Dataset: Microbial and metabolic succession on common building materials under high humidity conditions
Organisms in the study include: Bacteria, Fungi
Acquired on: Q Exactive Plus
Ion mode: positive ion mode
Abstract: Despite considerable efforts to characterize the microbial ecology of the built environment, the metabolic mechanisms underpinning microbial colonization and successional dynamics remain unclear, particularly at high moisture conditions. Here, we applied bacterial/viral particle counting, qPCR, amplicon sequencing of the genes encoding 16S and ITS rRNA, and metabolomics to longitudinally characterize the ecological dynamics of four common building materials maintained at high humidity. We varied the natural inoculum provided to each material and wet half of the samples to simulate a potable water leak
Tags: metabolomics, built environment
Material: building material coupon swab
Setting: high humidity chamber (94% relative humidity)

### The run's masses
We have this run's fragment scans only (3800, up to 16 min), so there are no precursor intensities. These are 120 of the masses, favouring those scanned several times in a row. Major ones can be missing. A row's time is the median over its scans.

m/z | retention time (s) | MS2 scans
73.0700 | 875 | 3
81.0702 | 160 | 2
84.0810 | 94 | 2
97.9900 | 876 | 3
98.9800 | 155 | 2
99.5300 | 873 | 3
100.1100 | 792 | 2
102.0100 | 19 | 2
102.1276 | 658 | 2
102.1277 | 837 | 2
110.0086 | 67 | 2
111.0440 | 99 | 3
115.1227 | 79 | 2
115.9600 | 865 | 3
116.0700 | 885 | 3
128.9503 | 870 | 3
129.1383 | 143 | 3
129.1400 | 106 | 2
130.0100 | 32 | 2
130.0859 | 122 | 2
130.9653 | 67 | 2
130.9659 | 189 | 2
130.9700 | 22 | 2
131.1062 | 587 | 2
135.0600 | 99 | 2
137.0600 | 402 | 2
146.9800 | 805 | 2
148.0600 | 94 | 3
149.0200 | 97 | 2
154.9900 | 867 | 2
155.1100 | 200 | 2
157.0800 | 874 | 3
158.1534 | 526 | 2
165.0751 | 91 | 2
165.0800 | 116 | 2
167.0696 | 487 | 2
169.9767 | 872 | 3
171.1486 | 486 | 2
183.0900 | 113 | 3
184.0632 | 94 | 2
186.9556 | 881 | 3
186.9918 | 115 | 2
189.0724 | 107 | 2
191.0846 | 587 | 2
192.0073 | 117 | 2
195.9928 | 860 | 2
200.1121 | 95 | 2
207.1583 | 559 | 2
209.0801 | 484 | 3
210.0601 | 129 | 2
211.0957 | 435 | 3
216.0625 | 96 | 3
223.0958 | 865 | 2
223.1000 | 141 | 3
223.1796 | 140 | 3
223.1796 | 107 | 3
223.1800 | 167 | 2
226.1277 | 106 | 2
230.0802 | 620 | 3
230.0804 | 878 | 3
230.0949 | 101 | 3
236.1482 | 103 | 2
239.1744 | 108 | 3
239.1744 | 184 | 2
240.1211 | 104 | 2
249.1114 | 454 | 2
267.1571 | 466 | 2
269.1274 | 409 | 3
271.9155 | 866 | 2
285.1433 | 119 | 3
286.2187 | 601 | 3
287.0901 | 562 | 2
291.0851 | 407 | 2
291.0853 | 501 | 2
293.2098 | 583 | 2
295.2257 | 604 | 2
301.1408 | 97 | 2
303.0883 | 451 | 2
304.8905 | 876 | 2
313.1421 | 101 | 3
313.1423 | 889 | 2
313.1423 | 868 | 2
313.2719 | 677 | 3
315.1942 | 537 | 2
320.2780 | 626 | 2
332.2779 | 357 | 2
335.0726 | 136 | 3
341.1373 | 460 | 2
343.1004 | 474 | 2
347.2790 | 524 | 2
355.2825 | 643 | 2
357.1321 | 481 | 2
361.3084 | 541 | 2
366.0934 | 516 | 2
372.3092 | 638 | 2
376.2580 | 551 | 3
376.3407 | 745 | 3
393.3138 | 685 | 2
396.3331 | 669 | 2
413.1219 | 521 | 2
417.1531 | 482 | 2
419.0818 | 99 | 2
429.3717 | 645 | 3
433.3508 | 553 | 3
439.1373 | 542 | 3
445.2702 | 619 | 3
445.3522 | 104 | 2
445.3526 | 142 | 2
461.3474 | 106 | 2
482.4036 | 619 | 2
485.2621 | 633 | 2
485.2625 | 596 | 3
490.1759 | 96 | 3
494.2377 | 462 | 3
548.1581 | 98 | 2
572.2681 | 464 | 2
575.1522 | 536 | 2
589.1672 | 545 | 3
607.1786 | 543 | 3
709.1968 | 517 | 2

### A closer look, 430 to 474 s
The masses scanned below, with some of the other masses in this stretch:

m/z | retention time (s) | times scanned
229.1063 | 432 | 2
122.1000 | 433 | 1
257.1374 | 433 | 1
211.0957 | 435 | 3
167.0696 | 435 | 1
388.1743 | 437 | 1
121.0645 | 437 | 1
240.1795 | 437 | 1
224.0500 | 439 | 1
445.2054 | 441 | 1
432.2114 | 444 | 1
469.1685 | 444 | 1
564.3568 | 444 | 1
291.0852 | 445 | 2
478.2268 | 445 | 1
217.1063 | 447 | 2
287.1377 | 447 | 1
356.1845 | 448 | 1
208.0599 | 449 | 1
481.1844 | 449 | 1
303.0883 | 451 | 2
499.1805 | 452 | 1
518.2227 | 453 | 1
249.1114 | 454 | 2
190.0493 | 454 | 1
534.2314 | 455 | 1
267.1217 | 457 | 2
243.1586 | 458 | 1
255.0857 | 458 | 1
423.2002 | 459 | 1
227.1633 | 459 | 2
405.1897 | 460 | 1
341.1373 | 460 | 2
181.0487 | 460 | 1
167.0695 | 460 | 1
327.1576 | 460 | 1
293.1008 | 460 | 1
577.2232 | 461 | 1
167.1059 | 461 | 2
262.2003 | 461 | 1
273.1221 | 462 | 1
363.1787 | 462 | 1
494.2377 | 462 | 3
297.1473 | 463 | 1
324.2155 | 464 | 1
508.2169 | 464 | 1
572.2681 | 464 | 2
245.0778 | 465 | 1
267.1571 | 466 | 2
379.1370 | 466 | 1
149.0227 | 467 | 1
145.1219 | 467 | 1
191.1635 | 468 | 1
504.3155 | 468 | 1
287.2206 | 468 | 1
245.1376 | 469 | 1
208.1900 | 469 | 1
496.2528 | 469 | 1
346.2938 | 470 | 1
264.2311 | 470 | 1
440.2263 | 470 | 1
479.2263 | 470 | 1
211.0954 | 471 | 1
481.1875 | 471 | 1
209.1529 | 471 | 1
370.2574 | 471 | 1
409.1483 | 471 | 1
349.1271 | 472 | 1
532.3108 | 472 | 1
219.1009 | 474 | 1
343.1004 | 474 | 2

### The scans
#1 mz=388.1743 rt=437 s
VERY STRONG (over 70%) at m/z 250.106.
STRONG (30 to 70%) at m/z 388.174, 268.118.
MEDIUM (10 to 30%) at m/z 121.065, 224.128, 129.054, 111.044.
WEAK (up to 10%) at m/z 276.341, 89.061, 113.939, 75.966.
The ion is C21H26NO6+. Confidence 0.90.
Peak assignments: 111.044 C6H7O2+; 121.065 C8H9O+; 129.054 C6H9O3+; 224.128 C12H18NO3+; 250.106 C13H16NO4+; 268.118 C13H18NO5+; 388.174 precursor

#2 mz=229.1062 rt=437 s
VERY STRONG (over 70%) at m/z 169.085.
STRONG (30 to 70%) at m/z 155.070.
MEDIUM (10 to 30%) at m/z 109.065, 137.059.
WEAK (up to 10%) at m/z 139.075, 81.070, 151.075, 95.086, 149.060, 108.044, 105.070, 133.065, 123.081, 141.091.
Level 3: related to the [M+H]+ ion of 1-(2-hydroxy-4,6-dimethoxyphenyl)-2-methoxyethan-1-one, COCC(=O)c1c(O)cc(OC)cc1OC, with +H2 (+2.0157 Da). So [M+H]+ of C11H16O5. The formula is firmer than the structure.
Peak assignments: 81.070 C6H9+; 109.065 C7H9O+; 123.081 C8H11O+; 137.059 C8H9O2+ (loss of C3H8O3); 139.075 C8H11O2+ (loss of C3H6O3); 141.091 C8H13O2+ (loss of C3H4O3); 151.075 C9H11O2+ (loss of C2H6O3); 155.070 C8H11O3+ (loss of C3H6O2); 169.085 C9H13O3+ (loss of C2H4O2)

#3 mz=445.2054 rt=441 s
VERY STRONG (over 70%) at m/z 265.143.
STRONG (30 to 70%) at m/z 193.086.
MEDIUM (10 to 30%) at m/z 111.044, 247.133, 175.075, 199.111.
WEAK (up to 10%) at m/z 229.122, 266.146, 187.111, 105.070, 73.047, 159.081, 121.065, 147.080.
Level 3: C21H32O10 | [M+H]+ | CC(C=CC1(O)C2(C)COC1(C)CC(OC1OC(CO)C(O)C(O)C1O)C2)=CC(=O)O or isomer. Belongs to Lipids and lipid-like molecules > Prenol lipids.
Peak assignments: 105.070 C8H9+; 111.044 C6H7O2+; 121.065 C8H9O+; 147.080 C10H11O+; 159.081 C11H11O+; 175.075 C11H11O2+; 187.111 C13H15O+; 193.086 C11H13O3+; 199.111 C14H15O+; 229.122 C15H17O2+; 247.133 C15H19O3+; 265.143 C15H21O4+

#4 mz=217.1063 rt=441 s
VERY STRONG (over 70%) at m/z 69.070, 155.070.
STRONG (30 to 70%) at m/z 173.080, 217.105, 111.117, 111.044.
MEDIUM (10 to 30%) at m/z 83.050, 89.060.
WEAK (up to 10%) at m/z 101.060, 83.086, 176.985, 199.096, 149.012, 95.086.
Formula C9H14N4O ([M+Na]+), rings plus double bonds: 5. No structure assigned.
Peak assignments: 69.070 C5H9+; 83.050 C5H7O+; 83.086 C6H11+; 95.086 C7H11+; 173.080 C7H10N4Na+ (loss of C2H4O); 199.096 C9H12N4Na+ (loss of H2O); 217.105 precursor

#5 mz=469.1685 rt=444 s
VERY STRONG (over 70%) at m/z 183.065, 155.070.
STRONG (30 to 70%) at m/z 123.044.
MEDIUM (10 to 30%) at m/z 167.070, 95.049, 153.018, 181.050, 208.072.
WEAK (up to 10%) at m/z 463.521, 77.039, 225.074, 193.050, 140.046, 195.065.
C22H29O11+; most likely C22H28O11 as [M+H]+. No structure assigned. Confidence 0.94.
Candidates for C22H28O11 [M+H]+, with the chance of each: COc1cc(C(=O)C(CO)Oc2c(OC)cc(C(O)C(O)CO)cc2OC)cc(OC)c1O (in silico) 0.13; not listed 0.87
Peak assignments: 77.039 C6H5+; 95.049 C6H7O+; 123.044 C7H7O2+; 153.018 C7H5O4+; 155.070 C8H11O3+; 167.070 C9H11O3+; 181.050 C9H9O4+; 183.065 C9H11O4+; 193.050 C10H9O4+; 195.065 C10H11O4+; 208.072 C11H12O4+•; 225.074 C11H13O5+

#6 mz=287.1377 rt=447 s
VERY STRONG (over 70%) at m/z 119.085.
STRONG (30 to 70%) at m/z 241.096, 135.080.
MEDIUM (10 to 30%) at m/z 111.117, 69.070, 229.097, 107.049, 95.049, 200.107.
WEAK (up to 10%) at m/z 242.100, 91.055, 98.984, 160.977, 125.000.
C16H19N2O3+; most likely C16H18N2O3 as [M+H]+. No structure assigned. Confidence 0.83.
Peak assignments: 69.070 C5H9+; 91.055 C7H7+; 95.049 C6H7O+; 107.049 C7H7O+; 111.117 C8H15+; 119.085 C9H11+; 135.080 C9H11O+; 200.107 C13H14NO+ (loss of C3H5NO2); 229.097 C13H13N2O2+ (loss of C3H6O); 241.096 C14H13N2O2+ (loss of C2H6O)

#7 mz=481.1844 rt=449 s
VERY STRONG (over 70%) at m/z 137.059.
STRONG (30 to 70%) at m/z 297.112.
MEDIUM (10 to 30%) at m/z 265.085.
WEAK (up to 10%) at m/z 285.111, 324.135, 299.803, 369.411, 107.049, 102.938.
Ion formula probably C27H29O8+. Confidence 0.86.
Peak assignments: 107.049 C7H7O+; 137.059 C8H9O2+; 265.085 C17H13O3+; 285.111 C17H17O4+; 297.112 C18H17O4+

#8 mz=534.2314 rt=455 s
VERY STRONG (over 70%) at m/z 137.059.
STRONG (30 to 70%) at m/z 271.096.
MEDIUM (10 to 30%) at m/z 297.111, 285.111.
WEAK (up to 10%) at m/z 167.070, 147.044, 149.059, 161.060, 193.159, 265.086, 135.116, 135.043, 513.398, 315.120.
C27H36NO10+; most likely C27H32O10 as [M+NH4]+. No structure assigned. Confidence 0.97. Class: Dibenzylbutane lignans.
Candidates for C27H32O10 [M+NH4]+, with the chance of each: COc1cc(C(O)C(CO)Oc2ccc(C(O)C(CO)c3ccc(O)c(OC)c3)cc2OC)ccc1O 0.44; COc1cc(C(O)C(CO)Oc2ccc(C(O)C(CO)Oc3ccccc3OC)cc2OC)ccc1O 0.06; not listed 0.50
Peak assignments: 137.059 C8H9O2+; 147.044 C9H7O2+; 149.059 C9H9O2+; 161.060 C10H9O2+; 167.070 C9H11O3+; 271.096 C16H15O4+; 285.111 C17H17O4+; 297.111 C18H17O4+

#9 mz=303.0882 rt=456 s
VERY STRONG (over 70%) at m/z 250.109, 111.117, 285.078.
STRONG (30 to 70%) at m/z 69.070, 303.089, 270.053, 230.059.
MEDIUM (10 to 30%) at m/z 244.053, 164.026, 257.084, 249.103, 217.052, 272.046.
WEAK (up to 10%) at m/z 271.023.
C16H16ClN2O2+; most likely C16H15ClN2O2 as [M+H]+. No structure assigned. Confidence 0.91.
Candidates for C16H15ClN2O2 [M+H]+, with the chance of each: 8-Chlororugulovasine A, CNC1Cc2c[nH]c3c(Cl)ccc(c23)C12C=C(C)C(=O)O2 0.49; not listed 0.51
Peak assignments: 69.070 C5H9+; 164.026 C9H7ClN+; 217.052 C12H10ClN2+ (loss of C4H6O2); 230.059 C13H11ClN2+•; 244.053 C14H11ClNO+ (loss of C2H5NO); 249.103 C16H13N2O+; 250.109 C16H14N2O+•; 257.084 C15H14ClN2+ (loss of CH2O2); 272.046 C15H11ClNO2+ (loss of CH5N); 285.078 C16H14ClN2O+ (loss of H2O); 303.089 precursor

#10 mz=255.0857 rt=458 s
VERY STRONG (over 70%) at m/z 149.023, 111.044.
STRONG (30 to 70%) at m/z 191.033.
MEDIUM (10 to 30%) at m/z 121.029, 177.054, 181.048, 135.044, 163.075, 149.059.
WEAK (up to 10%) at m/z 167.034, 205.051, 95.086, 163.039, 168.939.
C12H15O6+; most likely C12H14O6 as [M+H]+. No structure assigned. Confidence 0.89.
Peak assignments: 95.086 C7H11+; 111.044 C6H7O2+; 121.029 C7H5O2+; 135.044 C8H7O2+; 149.023 C8H5O3+; 149.059 C9H9O2+; 163.039 C9H7O3+ (loss of C3H8O3); 163.075 C10H11O2+ (loss of C2H4O4); 167.034 C8H7O4+ (loss of C4H8O2); 177.054 C10H9O3+ (loss of C2H6O3); 181.048 C9H9O4+ (loss of C3H6O2); 191.033 C10H7O4+

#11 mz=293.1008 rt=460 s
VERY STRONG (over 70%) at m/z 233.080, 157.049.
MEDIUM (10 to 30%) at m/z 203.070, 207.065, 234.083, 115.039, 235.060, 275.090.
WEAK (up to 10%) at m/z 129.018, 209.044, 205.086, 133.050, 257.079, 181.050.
C15H17O6+; most likely C15H16O6 as [M+H]+. No structure assigned. Confidence 0.96.
Peak assignments: 115.039 C5H7O3+; 129.018 C5H5O4+; 133.050 C5H9O4+; 157.049 C7H9O4+; 203.070 C12H11O3+ (loss of C3H6O3); 205.086 C12H13O3+ (loss of C3H4O3); 207.065 C11H11O4+ (loss of C4H6O2); 209.044 C10H9O5+ (loss of C5H8O); 233.080 C13H13O4+ (loss of C2H4O2); 235.060 C12H11O5+ (loss of C3H6O); 275.090 C15H15O5+ (loss of H2O)

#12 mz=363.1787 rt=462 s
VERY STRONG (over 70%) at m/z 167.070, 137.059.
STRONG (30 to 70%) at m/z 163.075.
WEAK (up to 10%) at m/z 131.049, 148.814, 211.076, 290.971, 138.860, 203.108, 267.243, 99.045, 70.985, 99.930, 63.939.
C20H27O6+; most likely C20H26O6 as [M+H]+. No structure assigned. Confidence 0.97.
Candidates for C20H26O6 [M+H]+, with the chance of each: Secoisolariciresinol, COc1cc(CC(CO)C(CO)Cc2ccc(O)c(OC)c2)ccc1O 0.17; Ligraminol E, COc1cc(CC(CO)Oc2ccc(CCCO)cc2OC)ccc1O 0.06; not listed 0.77
Peak assignments: 99.045 C5H7O2+; 131.049 C9H7O+; 137.059 C8H9O2+; 163.075 C10H11O2+; 167.070 C9H11O3+

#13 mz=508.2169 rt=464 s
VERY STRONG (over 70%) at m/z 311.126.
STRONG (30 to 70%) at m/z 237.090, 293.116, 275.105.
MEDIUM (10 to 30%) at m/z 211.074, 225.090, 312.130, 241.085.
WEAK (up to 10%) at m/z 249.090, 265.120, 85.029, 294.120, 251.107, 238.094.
C25H34NO10+; most likely C25H30O10 as [M+NH4]+. No structure assigned. Confidence 0.99. Class: Diarylheptanoids.
Peak assignments: 85.029 C4H5O2+; 211.074 C14H11O2+; 225.090 C15H13O2+; 237.090 C16H13O2+; 241.085 C15H13O3+; 249.090 C17H13O2+; 251.107 C17H15O2+; 275.105 C19H15O2+; 311.126 C19H19O4+

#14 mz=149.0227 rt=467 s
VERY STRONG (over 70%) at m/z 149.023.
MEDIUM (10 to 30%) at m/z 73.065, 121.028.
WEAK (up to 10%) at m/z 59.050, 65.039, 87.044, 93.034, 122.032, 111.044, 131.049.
The ion is C8H5O3+.

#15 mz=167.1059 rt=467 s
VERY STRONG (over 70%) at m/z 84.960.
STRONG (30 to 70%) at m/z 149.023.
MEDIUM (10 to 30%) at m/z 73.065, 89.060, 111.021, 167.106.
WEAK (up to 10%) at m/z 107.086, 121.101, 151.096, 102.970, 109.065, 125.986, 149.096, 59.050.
C10H15O2+; most likely C10H14O2 as [M+H]+. No structure assigned. Some main peaks are unassigned, so the spectrum may be mixed.

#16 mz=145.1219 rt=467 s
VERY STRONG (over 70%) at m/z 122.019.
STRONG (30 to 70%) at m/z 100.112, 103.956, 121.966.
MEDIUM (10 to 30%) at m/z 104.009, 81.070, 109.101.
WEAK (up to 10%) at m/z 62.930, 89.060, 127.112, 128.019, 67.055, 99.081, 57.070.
C8H17O2+; most likely C8H16O2 as [M+H]+. No structure assigned. Some main peaks are unassigned, so the spectrum may be mixed.

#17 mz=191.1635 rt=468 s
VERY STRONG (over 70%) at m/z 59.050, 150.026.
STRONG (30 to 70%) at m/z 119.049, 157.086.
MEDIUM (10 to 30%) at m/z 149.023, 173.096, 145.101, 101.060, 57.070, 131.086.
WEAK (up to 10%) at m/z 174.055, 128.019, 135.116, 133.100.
Ion formula probably C10H23O3+. Some main peaks are unassigned, so the spectrum may be mixed.

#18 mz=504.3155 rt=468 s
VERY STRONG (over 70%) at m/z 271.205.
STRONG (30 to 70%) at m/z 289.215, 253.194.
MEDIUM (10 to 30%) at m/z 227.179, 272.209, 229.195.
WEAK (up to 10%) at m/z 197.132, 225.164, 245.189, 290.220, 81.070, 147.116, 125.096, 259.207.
C25H46NO9+; most likely C25H42O9 as [M+NH4]+. No structure assigned. Confidence 0.97.
Peak assignments: 81.070 C6H9+; 125.096 C8H13O+; 147.116 C11H15+; 197.132 C15H17+; 225.164 C17H21+; 227.179 C17H23+; 229.195 C17H25+; 245.189 C17H25O+; 253.194 C19H25+; 271.205 C19H27O+

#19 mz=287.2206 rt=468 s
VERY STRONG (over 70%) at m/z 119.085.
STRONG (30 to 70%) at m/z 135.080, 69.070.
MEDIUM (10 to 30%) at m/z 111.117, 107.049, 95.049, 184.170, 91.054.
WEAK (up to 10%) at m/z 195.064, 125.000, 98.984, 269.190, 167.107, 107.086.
[M+H]+ of C16H30O4, probably 2,2,4-Trimethyl-1,3-pentadienol diisobutyrate, CC(C)C(=O)OCC(C)(C)C(OC(=O)C(C)C)C(C)C. Confidence 0.79.
Candidates for C16H30O4 [M+H]+, with the chance of each: 2,2,4-Trimethyl-1,3-pentadienol diisobutyrate, CC(C)C(=O)OCC(C)(C)C(OC(=O)C(C)C)C(C)C 0.79; not listed 0.21
Peak assignments: 69.070 C5H9+; 91.054 C7H7+; 95.049 C6H7O+; 107.049 C7H7O+; 111.117 C8H15+; 119.085 C9H11+; 135.080 C9H11O+

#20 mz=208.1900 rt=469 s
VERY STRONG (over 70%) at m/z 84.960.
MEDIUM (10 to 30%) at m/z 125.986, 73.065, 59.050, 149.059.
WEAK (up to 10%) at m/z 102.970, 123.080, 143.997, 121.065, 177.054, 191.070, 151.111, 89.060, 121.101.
Ion formula probably C10H26NO3+. This scan alone may not settle the call. Some main peaks are unassigned, so the spectrum may be mixed.

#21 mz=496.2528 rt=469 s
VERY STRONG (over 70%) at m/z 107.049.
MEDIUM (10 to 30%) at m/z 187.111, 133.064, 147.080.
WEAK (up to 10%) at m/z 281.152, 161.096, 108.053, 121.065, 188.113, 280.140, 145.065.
[M+NH4]+ of C25H34O9; a weak lead is OCC1OC(OC(CCc2ccc(O)cc2)CC(O)CCc2ccc(O)cc2)C(O)C(O)C1O or something close to it. Confidence 0.52.
Peak assignments: 107.049 C7H7O+; 133.064 C9H9O+; 147.080 C10H11O+; 161.096 C11H13O+; 187.111 C13H15O+

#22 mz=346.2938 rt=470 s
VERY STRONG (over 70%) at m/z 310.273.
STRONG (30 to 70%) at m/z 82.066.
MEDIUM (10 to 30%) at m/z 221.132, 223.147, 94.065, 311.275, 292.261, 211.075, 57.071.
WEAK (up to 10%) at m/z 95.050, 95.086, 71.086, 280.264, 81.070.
C19H40NO4+; most likely C19H39NO4 as [M+H]+. No structure assigned. Confidence 0.95.
Peak assignments: 57.071 C4H9+; 71.086 C5H11+; 81.070 C6H9+; 82.066 C5H8N+; 94.065 C6H8N+; 95.050 C6H7O+; 95.086 C7H11+; 280.264 C18H34NO+; 310.273 C19H36NO2+ (loss of 2 H2O)

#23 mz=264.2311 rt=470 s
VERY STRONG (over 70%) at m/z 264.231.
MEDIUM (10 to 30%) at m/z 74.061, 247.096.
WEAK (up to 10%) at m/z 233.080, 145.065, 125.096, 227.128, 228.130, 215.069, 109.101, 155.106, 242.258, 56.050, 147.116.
Tentatively Victoxinine, C=C1C2CN(CCO)CC3C2C(C(C)C)CCC13C (C17H29NO, [M+H]+).

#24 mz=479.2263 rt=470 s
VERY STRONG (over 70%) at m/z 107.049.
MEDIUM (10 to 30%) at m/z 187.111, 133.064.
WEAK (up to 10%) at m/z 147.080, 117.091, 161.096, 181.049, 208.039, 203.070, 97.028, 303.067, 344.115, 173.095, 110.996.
Appears at about the same time as scan 21, and together they fit one molecule, C25H34O9, as [M+NH4]+ there and [M+H]+ here. [M+H]+ of C25H34O9; a weak lead is OCC1OC(OC(CCc2ccc(O)cc2)CC(O)CCc2ccc(O)cc2)C(O)C(O)C1O or something close to it. Confidence 0.59.
Peak assignments: 107.049 C7H7O+; 117.091 C6H13O2+; 133.064 C9H9O+; 147.080 C10H11O+; 161.096 C11H13O+; 181.049 C9H9O4+; 187.111 C13H15O+

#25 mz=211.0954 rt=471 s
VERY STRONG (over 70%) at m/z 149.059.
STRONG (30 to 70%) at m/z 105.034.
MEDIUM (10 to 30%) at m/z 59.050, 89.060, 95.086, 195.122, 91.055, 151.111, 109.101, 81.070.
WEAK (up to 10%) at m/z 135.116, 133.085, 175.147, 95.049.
Tentative formulas, best first: C11H15O4+ 0.79. Assuming C11H15O4+: assigned product ions: 149.059 C9H9O2+, 109.101 C8H13+, 105.034 C7H5O+, 95.086 C7H11+, 95.049 C6H7O+, 91.055 C7H7+, 89.060 C4H9O2+, 81.070 C6H9+, 59.050 C3H7O+. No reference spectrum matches.

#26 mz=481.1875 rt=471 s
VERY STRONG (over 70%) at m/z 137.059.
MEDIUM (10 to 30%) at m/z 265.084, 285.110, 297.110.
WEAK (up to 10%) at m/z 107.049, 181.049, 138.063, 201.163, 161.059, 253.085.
Ion formula probably C27H29O8+. Confidence 0.86.
Peak assignments: 107.049 C7H7O+; 137.059 C8H9O2+; 297.110 C18H17O4+

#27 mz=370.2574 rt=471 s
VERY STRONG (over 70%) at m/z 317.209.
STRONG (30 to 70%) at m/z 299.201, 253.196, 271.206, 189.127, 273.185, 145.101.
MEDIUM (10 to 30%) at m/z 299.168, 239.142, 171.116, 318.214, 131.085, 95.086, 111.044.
C20H36NO5+; most likely C20H32O5 as [M+NH4]+. No structure assigned. Confidence 0.98. Class: Prenol lipids.
Peak assignments: 95.086 C7H11+; 111.044 C6H7O2+; 131.085 C10H11+; 145.101 C11H13+; 171.116 C13H15+; 189.127 C13H17O+; 239.142 C17H19O+; 253.196 C19H25+; 271.206 C19H27O+; 273.185 C18H25O2+; 299.201 C20H27O2+

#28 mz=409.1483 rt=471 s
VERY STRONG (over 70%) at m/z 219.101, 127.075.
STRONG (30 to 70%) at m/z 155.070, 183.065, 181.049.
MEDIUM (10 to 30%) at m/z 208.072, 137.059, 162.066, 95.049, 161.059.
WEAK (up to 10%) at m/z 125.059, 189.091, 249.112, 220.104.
C20H25O9+; most likely C20H24O9 as [M+H]+. No structure assigned. Confidence 0.81.
Peak assignments: 95.049 C6H7O+; 125.059 C7H9O2+; 127.075 C7H11O2+; 137.059 C8H9O2+; 155.070 C8H11O3+; 161.059 C10H9O2+; 162.066 C10H10O2+•; 181.049 C9H9O4+; 183.065 C9H11O4+; 189.091 C12H13O2+; 208.072 C11H12O4+•; 219.101 C13H15O3+; 249.112 C14H17O4+

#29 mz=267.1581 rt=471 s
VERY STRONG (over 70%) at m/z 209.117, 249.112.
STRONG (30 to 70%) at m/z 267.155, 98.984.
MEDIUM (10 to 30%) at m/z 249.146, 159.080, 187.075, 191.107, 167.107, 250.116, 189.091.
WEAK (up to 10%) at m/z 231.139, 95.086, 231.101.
The ion is C15H23O4+.

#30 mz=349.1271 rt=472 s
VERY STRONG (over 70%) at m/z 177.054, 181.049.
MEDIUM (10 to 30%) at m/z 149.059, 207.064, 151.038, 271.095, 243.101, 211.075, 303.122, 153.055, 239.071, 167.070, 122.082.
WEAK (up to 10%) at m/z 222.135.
The ion is C18H21O7+. Confidence 1.00.
Peak assignments: 149.059 C9H9O2+; 151.038 C8H7O3+; 153.055 C8H9O3+; 167.070 C9H11O3+; 177.054 C10H9O3+; 181.049 C9H9O4+; 207.064 C11H11O4+; 211.075 C14H11O2+; 239.071 C15H11O3+; 243.101 C15H15O3+; 271.095 C16H15O4+ (loss of C2H6O3); 303.122 C17H19O5+ (loss of CH2O2)

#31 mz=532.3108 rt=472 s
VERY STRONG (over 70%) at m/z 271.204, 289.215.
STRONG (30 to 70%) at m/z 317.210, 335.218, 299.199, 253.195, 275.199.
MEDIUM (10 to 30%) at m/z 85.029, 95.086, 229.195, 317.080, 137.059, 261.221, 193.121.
[M+NH4]+ of C26H42O10; a weak lead is CC1(CCOC2OC(CO)C(O)C(O)C2O)CCC23OC2(C1)C(O)CC1C(C)(C(=O)O)CCCC13C or something close to it. Confidence 0.59. Class: Prenol lipids.
Candidates for C26H42O10 [M+NH4]+, with the chance of each: CC1(CCOC2OC(CO)C(O)C(O)C2O)CCC23OC2(C1)C(O)CC1C(C)(C(=O)O)CCCC13C 0.20; CC1(CCOC2OC(CO)C(O)C(O)C2O)CCC2(O)C(CC(=O)C3C(C)(C(=O)O)CCCC32C)C1 0.07; CC12CCC3C(CC(O)C4C(C)(C(=O)O)CCCC34C)(C1)OC2COC1OC(CO)C(O)C(O)C1O 0.06; not listed 0.67
Peak assignments: 85.029 C4H5O2+; 95.086 C7H11+; 137.059 C8H9O2+; 193.121 C12H17O2+; 229.195 C17H25+; 253.195 C19H25+; 261.221 C18H29O+; 271.204 C19H27O+; 275.199 C18H27O2+; 289.215 C19H29O2+

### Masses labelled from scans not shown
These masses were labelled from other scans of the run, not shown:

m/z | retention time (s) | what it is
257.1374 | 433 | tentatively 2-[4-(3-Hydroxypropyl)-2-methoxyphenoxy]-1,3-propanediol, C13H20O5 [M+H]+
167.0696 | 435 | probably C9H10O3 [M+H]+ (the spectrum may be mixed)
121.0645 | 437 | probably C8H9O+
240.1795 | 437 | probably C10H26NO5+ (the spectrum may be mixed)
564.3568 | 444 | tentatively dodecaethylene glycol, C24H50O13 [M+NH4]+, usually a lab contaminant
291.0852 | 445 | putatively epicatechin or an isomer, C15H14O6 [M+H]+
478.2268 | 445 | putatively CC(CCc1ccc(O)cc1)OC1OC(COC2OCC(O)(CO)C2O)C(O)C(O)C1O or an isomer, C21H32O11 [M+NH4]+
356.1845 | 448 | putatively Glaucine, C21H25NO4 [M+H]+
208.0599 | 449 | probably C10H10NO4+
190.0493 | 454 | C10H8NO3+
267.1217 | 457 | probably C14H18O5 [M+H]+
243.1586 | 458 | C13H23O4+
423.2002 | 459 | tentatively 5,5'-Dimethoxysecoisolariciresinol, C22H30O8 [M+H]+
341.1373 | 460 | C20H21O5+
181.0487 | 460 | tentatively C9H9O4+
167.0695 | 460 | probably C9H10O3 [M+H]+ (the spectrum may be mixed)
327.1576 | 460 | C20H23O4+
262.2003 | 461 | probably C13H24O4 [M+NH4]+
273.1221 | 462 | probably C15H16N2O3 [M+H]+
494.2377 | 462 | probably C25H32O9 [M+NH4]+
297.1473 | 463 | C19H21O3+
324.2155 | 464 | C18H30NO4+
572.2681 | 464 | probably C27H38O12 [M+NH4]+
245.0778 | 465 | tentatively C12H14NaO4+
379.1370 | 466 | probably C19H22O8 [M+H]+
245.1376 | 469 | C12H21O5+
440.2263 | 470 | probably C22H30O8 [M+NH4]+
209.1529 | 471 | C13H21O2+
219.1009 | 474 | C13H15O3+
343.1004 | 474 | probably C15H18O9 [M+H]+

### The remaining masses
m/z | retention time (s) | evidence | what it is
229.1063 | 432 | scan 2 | probably C11H16O5 [M+H]+
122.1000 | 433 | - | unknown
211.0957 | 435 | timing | probably [M+H-H2O]+ of the molecule that gives 229.1063 (C11H16O5)
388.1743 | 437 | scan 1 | C21H26NO6+
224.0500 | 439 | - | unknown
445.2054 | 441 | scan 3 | tentatively CC(C=CC1(O)C2(C)COC1(C)CC(OC1OC(CO)C(O)C(O)C1O)C2)=CC(=O)O or an isomer, C21H32O10 [M+H]+
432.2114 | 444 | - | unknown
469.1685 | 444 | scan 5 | probably C22H28O11 [M+H]+
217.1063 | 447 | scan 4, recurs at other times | probably C9H14N4O [M+Na]+ (perhaps background, or a peak's tail)
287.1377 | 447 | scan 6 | probably C16H18N2O3 [M+H]+
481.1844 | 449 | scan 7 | tentatively C27H29O8+
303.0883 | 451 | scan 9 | probably C16H15ClN2O2 [M+H]+
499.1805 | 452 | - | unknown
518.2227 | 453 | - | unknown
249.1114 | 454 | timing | probably [M+H-H2O]+ of the molecule that gives 267.1217 (C14H18O5)
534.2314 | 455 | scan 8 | probably C27H32O10 [M+NH4]+
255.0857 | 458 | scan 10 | probably C12H14O6 [M+H]+
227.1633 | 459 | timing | probably [M+H-H2O]+ of the molecule that gives 262.2003 (C13H24O4)
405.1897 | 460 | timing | probably [M+H-H2O]+ of the molecule that gives 423.2002 (tentatively 5,5'-Dimethoxysecoisolariciresinol)
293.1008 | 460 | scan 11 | probably C15H16O6 [M+H]+
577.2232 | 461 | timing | probably [M+Na]+ of the molecule that gives 572.2681 (C27H38O12)
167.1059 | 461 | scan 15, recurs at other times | probably C10H14O2 [M+H]+ (the spectrum may be mixed) (perhaps background, or a peak's tail)
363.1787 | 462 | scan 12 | probably C20H26O6 [M+H]+
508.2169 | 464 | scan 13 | probably C25H30O10 [M+NH4]+
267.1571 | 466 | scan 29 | probably C15H23O4+
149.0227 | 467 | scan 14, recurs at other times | probably C8H5O3+ (perhaps background, or a peak's tail)
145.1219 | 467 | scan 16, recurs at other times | probably C8H16O2 [M+H]+ (the spectrum may be mixed) (perhaps background, or a peak's tail)
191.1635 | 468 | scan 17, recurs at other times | tentatively C10H23O3+ (the spectrum may be mixed) (perhaps background, or a peak's tail)
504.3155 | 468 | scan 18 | probably C25H42O9 [M+NH4]+
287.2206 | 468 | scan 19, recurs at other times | likely 2,2,4-Trimethyl-1,3-pentadienol diisobutyrate, C16H30O4 [M+H]+, usually a lab contaminant (perhaps background, or a peak's tail)
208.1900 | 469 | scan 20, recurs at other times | tentatively C10H26NO3+ (the spectrum may be mixed) (perhaps background, or a peak's tail)
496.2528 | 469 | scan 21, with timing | probably [M+NH4]+ of the molecule that gives 479.2263 (C25H34O9)
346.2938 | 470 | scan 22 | probably C19H39NO4 [M+H]+
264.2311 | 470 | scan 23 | tentatively Victoxinine, C17H29NO [M+H]+
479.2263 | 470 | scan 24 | tentatively OCC1OC(OC(CCc2ccc(O)cc2)CC(O)CCc2ccc(O)cc2)C(O)C(O)C1O or an isomer, C25H34O9 [M+H]+
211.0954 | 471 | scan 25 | unknown
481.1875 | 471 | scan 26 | tentatively C27H29O8+
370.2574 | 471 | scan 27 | probably C20H32O5 [M+NH4]+
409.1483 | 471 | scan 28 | probably C20H24O9 [M+H]+
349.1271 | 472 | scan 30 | C18H21O7+
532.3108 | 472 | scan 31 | tentatively CC1(CCOC2OC(CO)C(O)C(O)C2O)CCC23OC2(C1)C(O)CC1C(C)(C(=O)O)CCCC13C or an isomer, C26H42O10 [M+NH4]+

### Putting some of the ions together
- At 432 s, 2 masses probably come from one molecule, C11H16O5: 229.1063 [M+H]+ and 211.0957 [M+H-H2O]+.
- At 457 s, 2 masses probably come from one molecule, C14H18O5: 267.1217 [M+H]+ and 249.1114 [M+H-H2O]+.
- At 459 s, 2 masses probably come from one molecule, tentatively 5,5'-Dimethoxysecoisolariciresinol (C22H30O8): 423.2002 [M+H]+ and 405.1897 [M+H-H2O]+.
- At 461 s, 2 masses probably come from one molecule, C13H24O4: 262.2003 [M+NH4]+ and 227.1633 [M+H-H2O]+.
- At 464 s, 2 masses probably come from one molecule, C27H38O12: 572.2681 [M+NH4]+ and 577.2232 [M+Na]+.
- At 470 s, 2 masses probably come from one molecule, tentatively OCC1OC(OC(CCc2ccc(O)cc2)CC(O)CCc2ccc(O)cc2)C(O)C(O)C1O or an isomer (C25H34O9): 479.2263 [M+H]+ and 496.2528 [M+NH4]+.